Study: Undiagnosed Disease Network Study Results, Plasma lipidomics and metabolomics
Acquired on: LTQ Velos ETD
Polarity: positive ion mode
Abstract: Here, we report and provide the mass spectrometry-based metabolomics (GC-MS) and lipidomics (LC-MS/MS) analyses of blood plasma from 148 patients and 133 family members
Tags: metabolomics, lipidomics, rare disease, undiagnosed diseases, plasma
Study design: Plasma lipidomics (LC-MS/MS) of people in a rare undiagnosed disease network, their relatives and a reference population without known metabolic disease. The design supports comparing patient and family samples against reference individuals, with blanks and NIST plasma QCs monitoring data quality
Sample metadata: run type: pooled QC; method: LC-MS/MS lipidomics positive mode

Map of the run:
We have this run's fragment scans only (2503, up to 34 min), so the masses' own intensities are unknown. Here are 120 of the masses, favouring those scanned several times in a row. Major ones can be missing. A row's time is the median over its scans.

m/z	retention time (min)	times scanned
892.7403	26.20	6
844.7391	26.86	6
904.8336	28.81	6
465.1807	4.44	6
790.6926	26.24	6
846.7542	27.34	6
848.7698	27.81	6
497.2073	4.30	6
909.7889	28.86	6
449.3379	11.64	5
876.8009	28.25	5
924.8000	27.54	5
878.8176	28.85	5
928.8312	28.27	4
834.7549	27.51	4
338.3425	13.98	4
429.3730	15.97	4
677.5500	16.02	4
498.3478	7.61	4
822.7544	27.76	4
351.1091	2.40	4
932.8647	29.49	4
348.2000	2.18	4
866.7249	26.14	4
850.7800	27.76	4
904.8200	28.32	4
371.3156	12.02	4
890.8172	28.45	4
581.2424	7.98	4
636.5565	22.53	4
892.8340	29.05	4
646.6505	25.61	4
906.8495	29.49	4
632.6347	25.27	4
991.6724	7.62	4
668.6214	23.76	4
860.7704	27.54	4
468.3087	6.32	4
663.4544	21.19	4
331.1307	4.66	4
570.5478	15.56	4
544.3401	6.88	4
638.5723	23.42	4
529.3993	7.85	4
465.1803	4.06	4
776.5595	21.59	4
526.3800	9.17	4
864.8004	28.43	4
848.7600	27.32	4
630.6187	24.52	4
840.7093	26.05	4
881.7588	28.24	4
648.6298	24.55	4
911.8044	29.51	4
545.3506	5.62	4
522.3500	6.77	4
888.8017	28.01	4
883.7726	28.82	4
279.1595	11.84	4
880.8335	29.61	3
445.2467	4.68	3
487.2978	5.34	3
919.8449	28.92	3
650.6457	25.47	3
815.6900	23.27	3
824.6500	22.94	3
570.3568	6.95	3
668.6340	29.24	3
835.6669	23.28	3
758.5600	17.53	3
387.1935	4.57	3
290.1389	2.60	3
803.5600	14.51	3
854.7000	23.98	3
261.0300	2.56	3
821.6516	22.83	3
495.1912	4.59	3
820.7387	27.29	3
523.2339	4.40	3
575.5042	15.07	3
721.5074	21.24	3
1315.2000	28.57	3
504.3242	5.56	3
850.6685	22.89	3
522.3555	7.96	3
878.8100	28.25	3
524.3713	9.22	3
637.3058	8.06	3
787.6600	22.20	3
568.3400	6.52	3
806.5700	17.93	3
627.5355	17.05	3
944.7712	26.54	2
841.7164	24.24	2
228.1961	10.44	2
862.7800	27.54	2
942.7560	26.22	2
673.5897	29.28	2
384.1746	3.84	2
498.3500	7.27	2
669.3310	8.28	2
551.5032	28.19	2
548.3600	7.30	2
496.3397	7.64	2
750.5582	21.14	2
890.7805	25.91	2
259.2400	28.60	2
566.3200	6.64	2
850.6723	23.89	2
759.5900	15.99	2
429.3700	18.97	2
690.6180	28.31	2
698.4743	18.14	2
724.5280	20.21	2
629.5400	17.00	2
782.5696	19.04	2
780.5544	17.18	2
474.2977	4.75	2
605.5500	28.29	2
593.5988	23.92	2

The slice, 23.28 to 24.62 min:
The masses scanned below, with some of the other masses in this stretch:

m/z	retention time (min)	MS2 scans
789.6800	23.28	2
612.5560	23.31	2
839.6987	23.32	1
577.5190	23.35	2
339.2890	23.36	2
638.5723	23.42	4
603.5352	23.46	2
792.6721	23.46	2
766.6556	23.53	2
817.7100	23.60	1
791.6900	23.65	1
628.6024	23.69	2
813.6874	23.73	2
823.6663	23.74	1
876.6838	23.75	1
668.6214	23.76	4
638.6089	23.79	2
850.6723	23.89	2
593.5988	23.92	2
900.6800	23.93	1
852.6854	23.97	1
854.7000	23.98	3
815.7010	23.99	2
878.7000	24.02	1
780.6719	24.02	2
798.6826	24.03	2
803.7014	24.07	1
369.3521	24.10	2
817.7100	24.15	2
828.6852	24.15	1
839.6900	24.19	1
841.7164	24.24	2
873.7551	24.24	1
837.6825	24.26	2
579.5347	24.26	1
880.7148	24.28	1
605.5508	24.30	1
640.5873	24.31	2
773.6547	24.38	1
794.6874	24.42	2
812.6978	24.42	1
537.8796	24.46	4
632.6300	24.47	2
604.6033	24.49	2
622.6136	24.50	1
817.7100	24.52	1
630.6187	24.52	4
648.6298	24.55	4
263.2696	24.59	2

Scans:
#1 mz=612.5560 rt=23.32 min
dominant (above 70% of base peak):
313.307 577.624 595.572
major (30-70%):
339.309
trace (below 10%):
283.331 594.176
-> Tentative composition C37H74NO5+. Some main peaks are unassigned, so the spectrum may be mixed.

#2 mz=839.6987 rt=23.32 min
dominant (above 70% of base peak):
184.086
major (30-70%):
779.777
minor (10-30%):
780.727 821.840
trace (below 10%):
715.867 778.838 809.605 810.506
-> Likely formula C49H95N2O6P ([M+H]+, ion C49H96N2O6P+). Likely class: Sphingolipids. A better scan would help confirm this.

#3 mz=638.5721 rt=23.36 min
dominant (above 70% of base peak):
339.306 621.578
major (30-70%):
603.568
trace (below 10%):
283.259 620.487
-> Likely inorganic or metal-containing ion.

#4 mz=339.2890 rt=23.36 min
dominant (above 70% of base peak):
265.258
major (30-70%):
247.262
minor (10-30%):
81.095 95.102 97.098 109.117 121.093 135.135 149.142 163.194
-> Tentative composition C21H39O3+. A better scan would help confirm this.

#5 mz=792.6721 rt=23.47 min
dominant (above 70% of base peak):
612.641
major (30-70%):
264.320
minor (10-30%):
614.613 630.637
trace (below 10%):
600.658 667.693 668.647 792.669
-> The ion is C48H90NO7+. A better scan would help confirm this.

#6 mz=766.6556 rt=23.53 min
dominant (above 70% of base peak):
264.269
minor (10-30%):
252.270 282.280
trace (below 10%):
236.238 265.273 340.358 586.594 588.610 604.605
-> Likely formula C46H89NO8 ([M+H-H2O]+, ion C46H88NO7+). Likely class: Sphingolipids.
Peak assignments: 236.238 C16H30N+; 252.270 C17H34N+; 264.269 C18H34N+; 282.280 C18H36NO+; 588.610 C40H78NO+ (C6H10O6 lost)

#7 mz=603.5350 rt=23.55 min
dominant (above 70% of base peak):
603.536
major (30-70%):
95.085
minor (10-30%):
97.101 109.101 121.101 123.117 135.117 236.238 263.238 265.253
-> Likely formula C39H72O5 ([M+H-H2O]+, ion C39H71O4+). Likely class: Glycerolipids.
Peak assignments: 95.085 C7H11+; 97.101 C7H13+; 109.101 C8H13+; 121.101 C9H13+; 123.117 C9H15+; 135.117 C10H15+; 263.238 C18H31O+; 265.253 C18H33O+; 603.536 precursor

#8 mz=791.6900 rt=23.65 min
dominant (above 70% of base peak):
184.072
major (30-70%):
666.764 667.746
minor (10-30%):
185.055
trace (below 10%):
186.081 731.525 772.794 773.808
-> Tentative composition C45H94N2O6P+. The selected precursor is its M+2 isotope peak.

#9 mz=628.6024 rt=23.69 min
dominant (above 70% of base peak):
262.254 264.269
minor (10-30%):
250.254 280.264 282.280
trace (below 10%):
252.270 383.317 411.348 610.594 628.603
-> Lipid: Cer 42:3;O2 (C42H79NO3, [M+H-H2O]+).
Peak assignments: 250.254 C17H32N+; 252.270 C17H34N+; 262.254 C18H32N+; 264.269 C18H34N+; 280.264 C18H34NO+; 282.280 C18H36NO+; 610.594 C42H76NO+ (H2O lost); 628.603 precursor

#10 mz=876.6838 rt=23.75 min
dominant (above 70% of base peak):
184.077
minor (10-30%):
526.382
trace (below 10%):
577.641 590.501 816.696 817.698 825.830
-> Tentative composition C52H95NO7P+.
Peak assignments: 184.077 C12H10NO+; 526.382 C30H55O5P+•

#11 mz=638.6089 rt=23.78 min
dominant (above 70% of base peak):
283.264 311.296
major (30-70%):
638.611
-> The ion is C40H80NO4+.
Peak assignments: 283.264 C18H35O2+; 311.296 C20H39O2+; 638.611 precursor

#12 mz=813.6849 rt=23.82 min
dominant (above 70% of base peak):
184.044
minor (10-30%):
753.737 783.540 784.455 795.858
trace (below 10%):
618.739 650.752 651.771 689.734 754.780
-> Probably SM 42:2;O2, C47H93N2O6P, as [M+H]+. A better scan would help confirm this.

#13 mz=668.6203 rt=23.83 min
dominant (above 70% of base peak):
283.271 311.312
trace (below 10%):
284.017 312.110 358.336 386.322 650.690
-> Tentative composition C41H82NO5+. A better scan would help confirm this. Some main peaks are unassigned, so the spectrum may be mixed.

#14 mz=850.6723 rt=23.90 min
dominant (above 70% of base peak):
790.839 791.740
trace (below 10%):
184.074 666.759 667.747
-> Tentative composition C50H93NO7P+. A better scan would help confirm this. Some main peaks are unassigned, so the spectrum may be mixed.

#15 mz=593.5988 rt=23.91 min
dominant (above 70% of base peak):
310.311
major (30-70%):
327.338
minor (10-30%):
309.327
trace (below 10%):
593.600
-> Likely CCCCCCCCCCCCCCCCCC(=O)NCCNC(=O)CCCCCCCCCCCCCCCCC or a close isomer (C38H76N2O2, [M+H]+). Likely class: Fatty Acyls.
Peak assignments: 309.327 C20H41N2+; 310.311 C20H40NO+; 327.338 C20H43N2O+; 593.600 precursor

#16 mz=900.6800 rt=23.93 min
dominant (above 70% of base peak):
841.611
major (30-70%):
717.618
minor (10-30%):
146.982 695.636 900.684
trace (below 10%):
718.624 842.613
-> Likely formula C52H96NO7P ([M+Na]+, ion C52H96NNaO7P+). Likely class: Glycerophospholipids.
Peak assignments: 146.982 C2H5NaO4P+; 695.636 C47H83O3+; 841.611 C49H87NaO7P+ (C3H9N lost); 900.684 precursor

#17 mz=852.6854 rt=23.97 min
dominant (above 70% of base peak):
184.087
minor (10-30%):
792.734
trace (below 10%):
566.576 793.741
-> Tentative composition C50H95NO7P+. A better scan would help confirm this.

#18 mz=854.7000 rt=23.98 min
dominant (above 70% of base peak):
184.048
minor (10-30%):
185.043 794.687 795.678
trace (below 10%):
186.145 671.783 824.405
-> Tentative composition C50H97NO7P+. A better scan would help confirm this.

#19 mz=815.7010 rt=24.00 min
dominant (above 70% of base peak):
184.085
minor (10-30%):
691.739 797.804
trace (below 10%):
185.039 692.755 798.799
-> Probably SM 42:1;O2, C47H95N2O6P, as [M+H]+.

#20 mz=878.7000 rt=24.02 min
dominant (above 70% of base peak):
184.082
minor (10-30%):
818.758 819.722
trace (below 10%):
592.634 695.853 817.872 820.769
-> Tentative composition C52H97NO7P+. A better scan would help confirm this.

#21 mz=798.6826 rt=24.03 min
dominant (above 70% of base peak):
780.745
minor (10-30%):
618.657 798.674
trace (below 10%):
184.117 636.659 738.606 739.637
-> The ion is C47H92NO8+. A better scan would help confirm this. Some main peaks are unassigned, so the spectrum may be mixed.

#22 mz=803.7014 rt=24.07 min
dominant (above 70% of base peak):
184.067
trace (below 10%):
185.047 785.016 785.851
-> Tentative composition C46H96N2O6P+. A better scan would help confirm this. Some main peaks are unassigned, so the spectrum may be mixed.

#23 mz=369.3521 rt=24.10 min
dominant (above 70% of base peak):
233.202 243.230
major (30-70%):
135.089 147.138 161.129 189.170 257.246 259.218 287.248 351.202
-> The ion is C27H45+. A better scan would help confirm this.

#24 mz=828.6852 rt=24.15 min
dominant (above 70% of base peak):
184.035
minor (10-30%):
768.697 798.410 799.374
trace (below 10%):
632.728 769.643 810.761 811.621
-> The ion is C48H95NO7P+. A better scan would help confirm this. Some main peaks are unassigned, so the spectrum may be mixed.

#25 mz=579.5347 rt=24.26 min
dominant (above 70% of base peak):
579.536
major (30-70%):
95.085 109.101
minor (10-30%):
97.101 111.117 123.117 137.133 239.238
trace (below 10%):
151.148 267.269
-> The ion is C37H71O4+. Likely class: Glycerolipids.
Peak assignments: 95.085 C7H11+; 97.101 C7H13+; 109.101 C8H13+; 111.117 C8H15+; 123.117 C9H15+; 137.133 C10H17+; 151.148 C11H19+; 239.238 C16H31O+; 267.269 C18H35O+; 579.536 precursor

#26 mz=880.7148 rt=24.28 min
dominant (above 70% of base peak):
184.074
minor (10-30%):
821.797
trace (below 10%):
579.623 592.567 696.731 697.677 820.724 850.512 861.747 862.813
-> ether phosphatidylcholine; PC O-44:4; C52H98NO7P; [M+H]+.
Peak assignments: 184.074 C5H15NO4P+; 592.567 C38H74NO3+

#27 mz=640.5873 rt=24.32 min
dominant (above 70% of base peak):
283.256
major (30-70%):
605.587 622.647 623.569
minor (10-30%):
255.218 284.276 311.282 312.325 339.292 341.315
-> Tentative composition C39H78NO5+.

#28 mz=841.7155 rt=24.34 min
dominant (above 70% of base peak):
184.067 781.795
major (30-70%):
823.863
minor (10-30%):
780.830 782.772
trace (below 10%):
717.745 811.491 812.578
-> Tentative composition C49H98N2O6P+. A better scan would help confirm this.

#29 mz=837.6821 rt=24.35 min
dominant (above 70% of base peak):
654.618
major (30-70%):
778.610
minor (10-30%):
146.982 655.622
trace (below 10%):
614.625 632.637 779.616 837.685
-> Probably SM 42:1;O2, C47H95N2O6P, as [M+Na]+.
Peak assignments: 146.982 C2H5NaO4P+; 778.610 C44H86NNaO6P+ (C3H9N lost); 837.685 precursor

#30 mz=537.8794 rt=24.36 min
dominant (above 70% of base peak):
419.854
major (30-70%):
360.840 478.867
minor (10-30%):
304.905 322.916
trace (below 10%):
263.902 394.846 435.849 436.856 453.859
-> Likely inorganic or metal-containing ion.

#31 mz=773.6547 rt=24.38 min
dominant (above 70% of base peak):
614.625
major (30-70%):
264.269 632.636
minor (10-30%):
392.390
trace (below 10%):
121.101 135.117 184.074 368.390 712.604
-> The ion is C44H90N2O6P+. Likely class: Organic phosphoric acids and derivatives.
Peak assignments: 184.074 C5H15NO4P+; 264.269 C18H34N+; 392.390 C26H50NO+; 614.625 C42H80NO+; 632.636 C42H82NO2+ (C2H8NO4P lost)

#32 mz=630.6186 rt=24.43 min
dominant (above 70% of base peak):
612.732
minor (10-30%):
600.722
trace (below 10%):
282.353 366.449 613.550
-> The ion is C42H80NO2+. A better scan would help confirm this. Some main peaks are unassigned, so the spectrum may be mixed.

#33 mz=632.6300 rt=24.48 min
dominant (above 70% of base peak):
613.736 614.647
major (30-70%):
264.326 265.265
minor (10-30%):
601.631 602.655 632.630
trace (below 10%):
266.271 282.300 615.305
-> The ion is C42H82NO2+. A better scan would help confirm this. Some main peaks are unassigned, so the spectrum may be mixed.

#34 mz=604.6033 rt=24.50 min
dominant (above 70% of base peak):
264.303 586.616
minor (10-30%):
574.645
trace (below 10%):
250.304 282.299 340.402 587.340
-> The ion is C40H78NO2+. A better scan would help confirm this. Some main peaks are unassigned, so the spectrum may be mixed.

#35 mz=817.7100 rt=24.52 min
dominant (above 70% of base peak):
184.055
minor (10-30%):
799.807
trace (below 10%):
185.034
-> Tentative composition C47H96N2O6P+. The selected precursor is its M+2 isotope peak.

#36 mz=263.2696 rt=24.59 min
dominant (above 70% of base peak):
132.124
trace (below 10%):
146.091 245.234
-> Tentative composition C14H35N2O2+. A better scan would help confirm this.

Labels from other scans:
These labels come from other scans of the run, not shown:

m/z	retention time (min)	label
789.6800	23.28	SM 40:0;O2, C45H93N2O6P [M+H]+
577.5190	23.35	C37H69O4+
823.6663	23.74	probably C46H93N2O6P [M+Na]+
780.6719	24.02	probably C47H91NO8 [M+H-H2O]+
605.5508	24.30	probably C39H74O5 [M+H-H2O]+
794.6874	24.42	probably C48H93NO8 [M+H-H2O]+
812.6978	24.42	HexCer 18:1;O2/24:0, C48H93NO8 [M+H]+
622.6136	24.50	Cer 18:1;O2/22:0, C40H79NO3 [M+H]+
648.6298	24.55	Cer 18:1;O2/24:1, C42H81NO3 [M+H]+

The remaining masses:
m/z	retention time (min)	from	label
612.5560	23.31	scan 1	tentatively C37H74NO5+ (the spectrum may be mixed)
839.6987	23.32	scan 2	probably C49H95N2O6P [M+H]+
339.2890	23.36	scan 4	tentatively C21H39O3+
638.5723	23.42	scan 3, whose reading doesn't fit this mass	unknown
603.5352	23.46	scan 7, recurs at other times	probably C39H72O5 [M+H-H2O]+ (perhaps background, or a peak's tail)
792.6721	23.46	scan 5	probably C48H90NO7+
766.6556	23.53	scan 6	probably C46H89NO8 [M+H-H2O]+
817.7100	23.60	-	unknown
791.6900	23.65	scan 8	perhaps an isotope peak of C45H94N2O6P+
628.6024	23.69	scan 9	Cer 42:3;O2, C42H79NO3 [M+H-H2O]+
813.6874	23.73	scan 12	likely SM 42:2;O2, C47H93N2O6P [M+H]+
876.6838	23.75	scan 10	tentatively C52H95NO7P+
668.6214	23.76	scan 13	tentatively C41H82NO5+ (the spectrum may be mixed)
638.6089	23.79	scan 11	C40H80NO4+
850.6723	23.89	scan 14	tentatively C50H93NO7P+ (the spectrum may be mixed)
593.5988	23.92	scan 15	likely CCCCCCCCCCCCCCCCCC(=O)NCCNC(=O)CCCCCCCCCCCCCCCCC or an isomer, C38H76N2O2 [M+H]+, usually a lab contaminant
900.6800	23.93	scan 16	probably C52H96NO7P [M+Na]+
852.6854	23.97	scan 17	tentatively C50H95NO7P+
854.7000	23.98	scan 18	tentatively C50H97NO7P+
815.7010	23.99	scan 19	likely SM 42:1;O2, C47H95N2O6P [M+H]+
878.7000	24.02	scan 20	tentatively C52H97NO7P+
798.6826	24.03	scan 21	probably C47H92NO8+ (the spectrum may be mixed)
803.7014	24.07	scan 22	tentatively C46H96N2O6P+ (the spectrum may be mixed)
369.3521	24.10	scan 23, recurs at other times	probably C27H45+ (perhaps background, or a peak's tail)
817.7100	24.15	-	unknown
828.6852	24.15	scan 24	probably C48H95NO7P+ (the spectrum may be mixed)
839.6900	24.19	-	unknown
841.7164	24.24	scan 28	tentatively C49H98N2O6P+
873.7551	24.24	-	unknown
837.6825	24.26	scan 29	likely SM 42:1;O2, C47H95N2O6P [M+Na]+
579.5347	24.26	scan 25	C37H71O4+
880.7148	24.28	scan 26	PC O-44:4, C52H98NO7P [M+H]+
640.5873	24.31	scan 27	tentatively C39H78NO5+
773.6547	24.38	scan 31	C44H90N2O6P+
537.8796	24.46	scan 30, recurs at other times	probably an inorganic or metal-containing ion (perhaps background, or a peak's tail)
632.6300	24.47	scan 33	probably C42H82NO2+ (the spectrum may be mixed)
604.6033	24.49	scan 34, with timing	probably [M+H-H2O]+ of the molecule that gives 622.6136 (Cer 18:1;O2/22:0)
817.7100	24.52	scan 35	perhaps an isotope peak of C47H96N2O6P+
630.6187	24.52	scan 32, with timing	probably [M+H-H2O]+ of the molecule that gives 648.6298 (Cer 18:1;O2/24:1)
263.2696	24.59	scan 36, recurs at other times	tentatively C14H35N2O2+ (perhaps background, or a peak's tail)

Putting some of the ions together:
- At 24.50 min, 2 masses probably come from one molecule, Cer 18:1;O2/22:0 (C40H79NO3): 622.6136 [M+H]+ and 604.6033 [M+H-H2O]+.
- At 24.55 min, 2 masses probably come from one molecule, Cer 18:1;O2/24:1 (C42H81NO3): 648.6298 [M+H]+ and 630.6187 [M+H-H2O]+.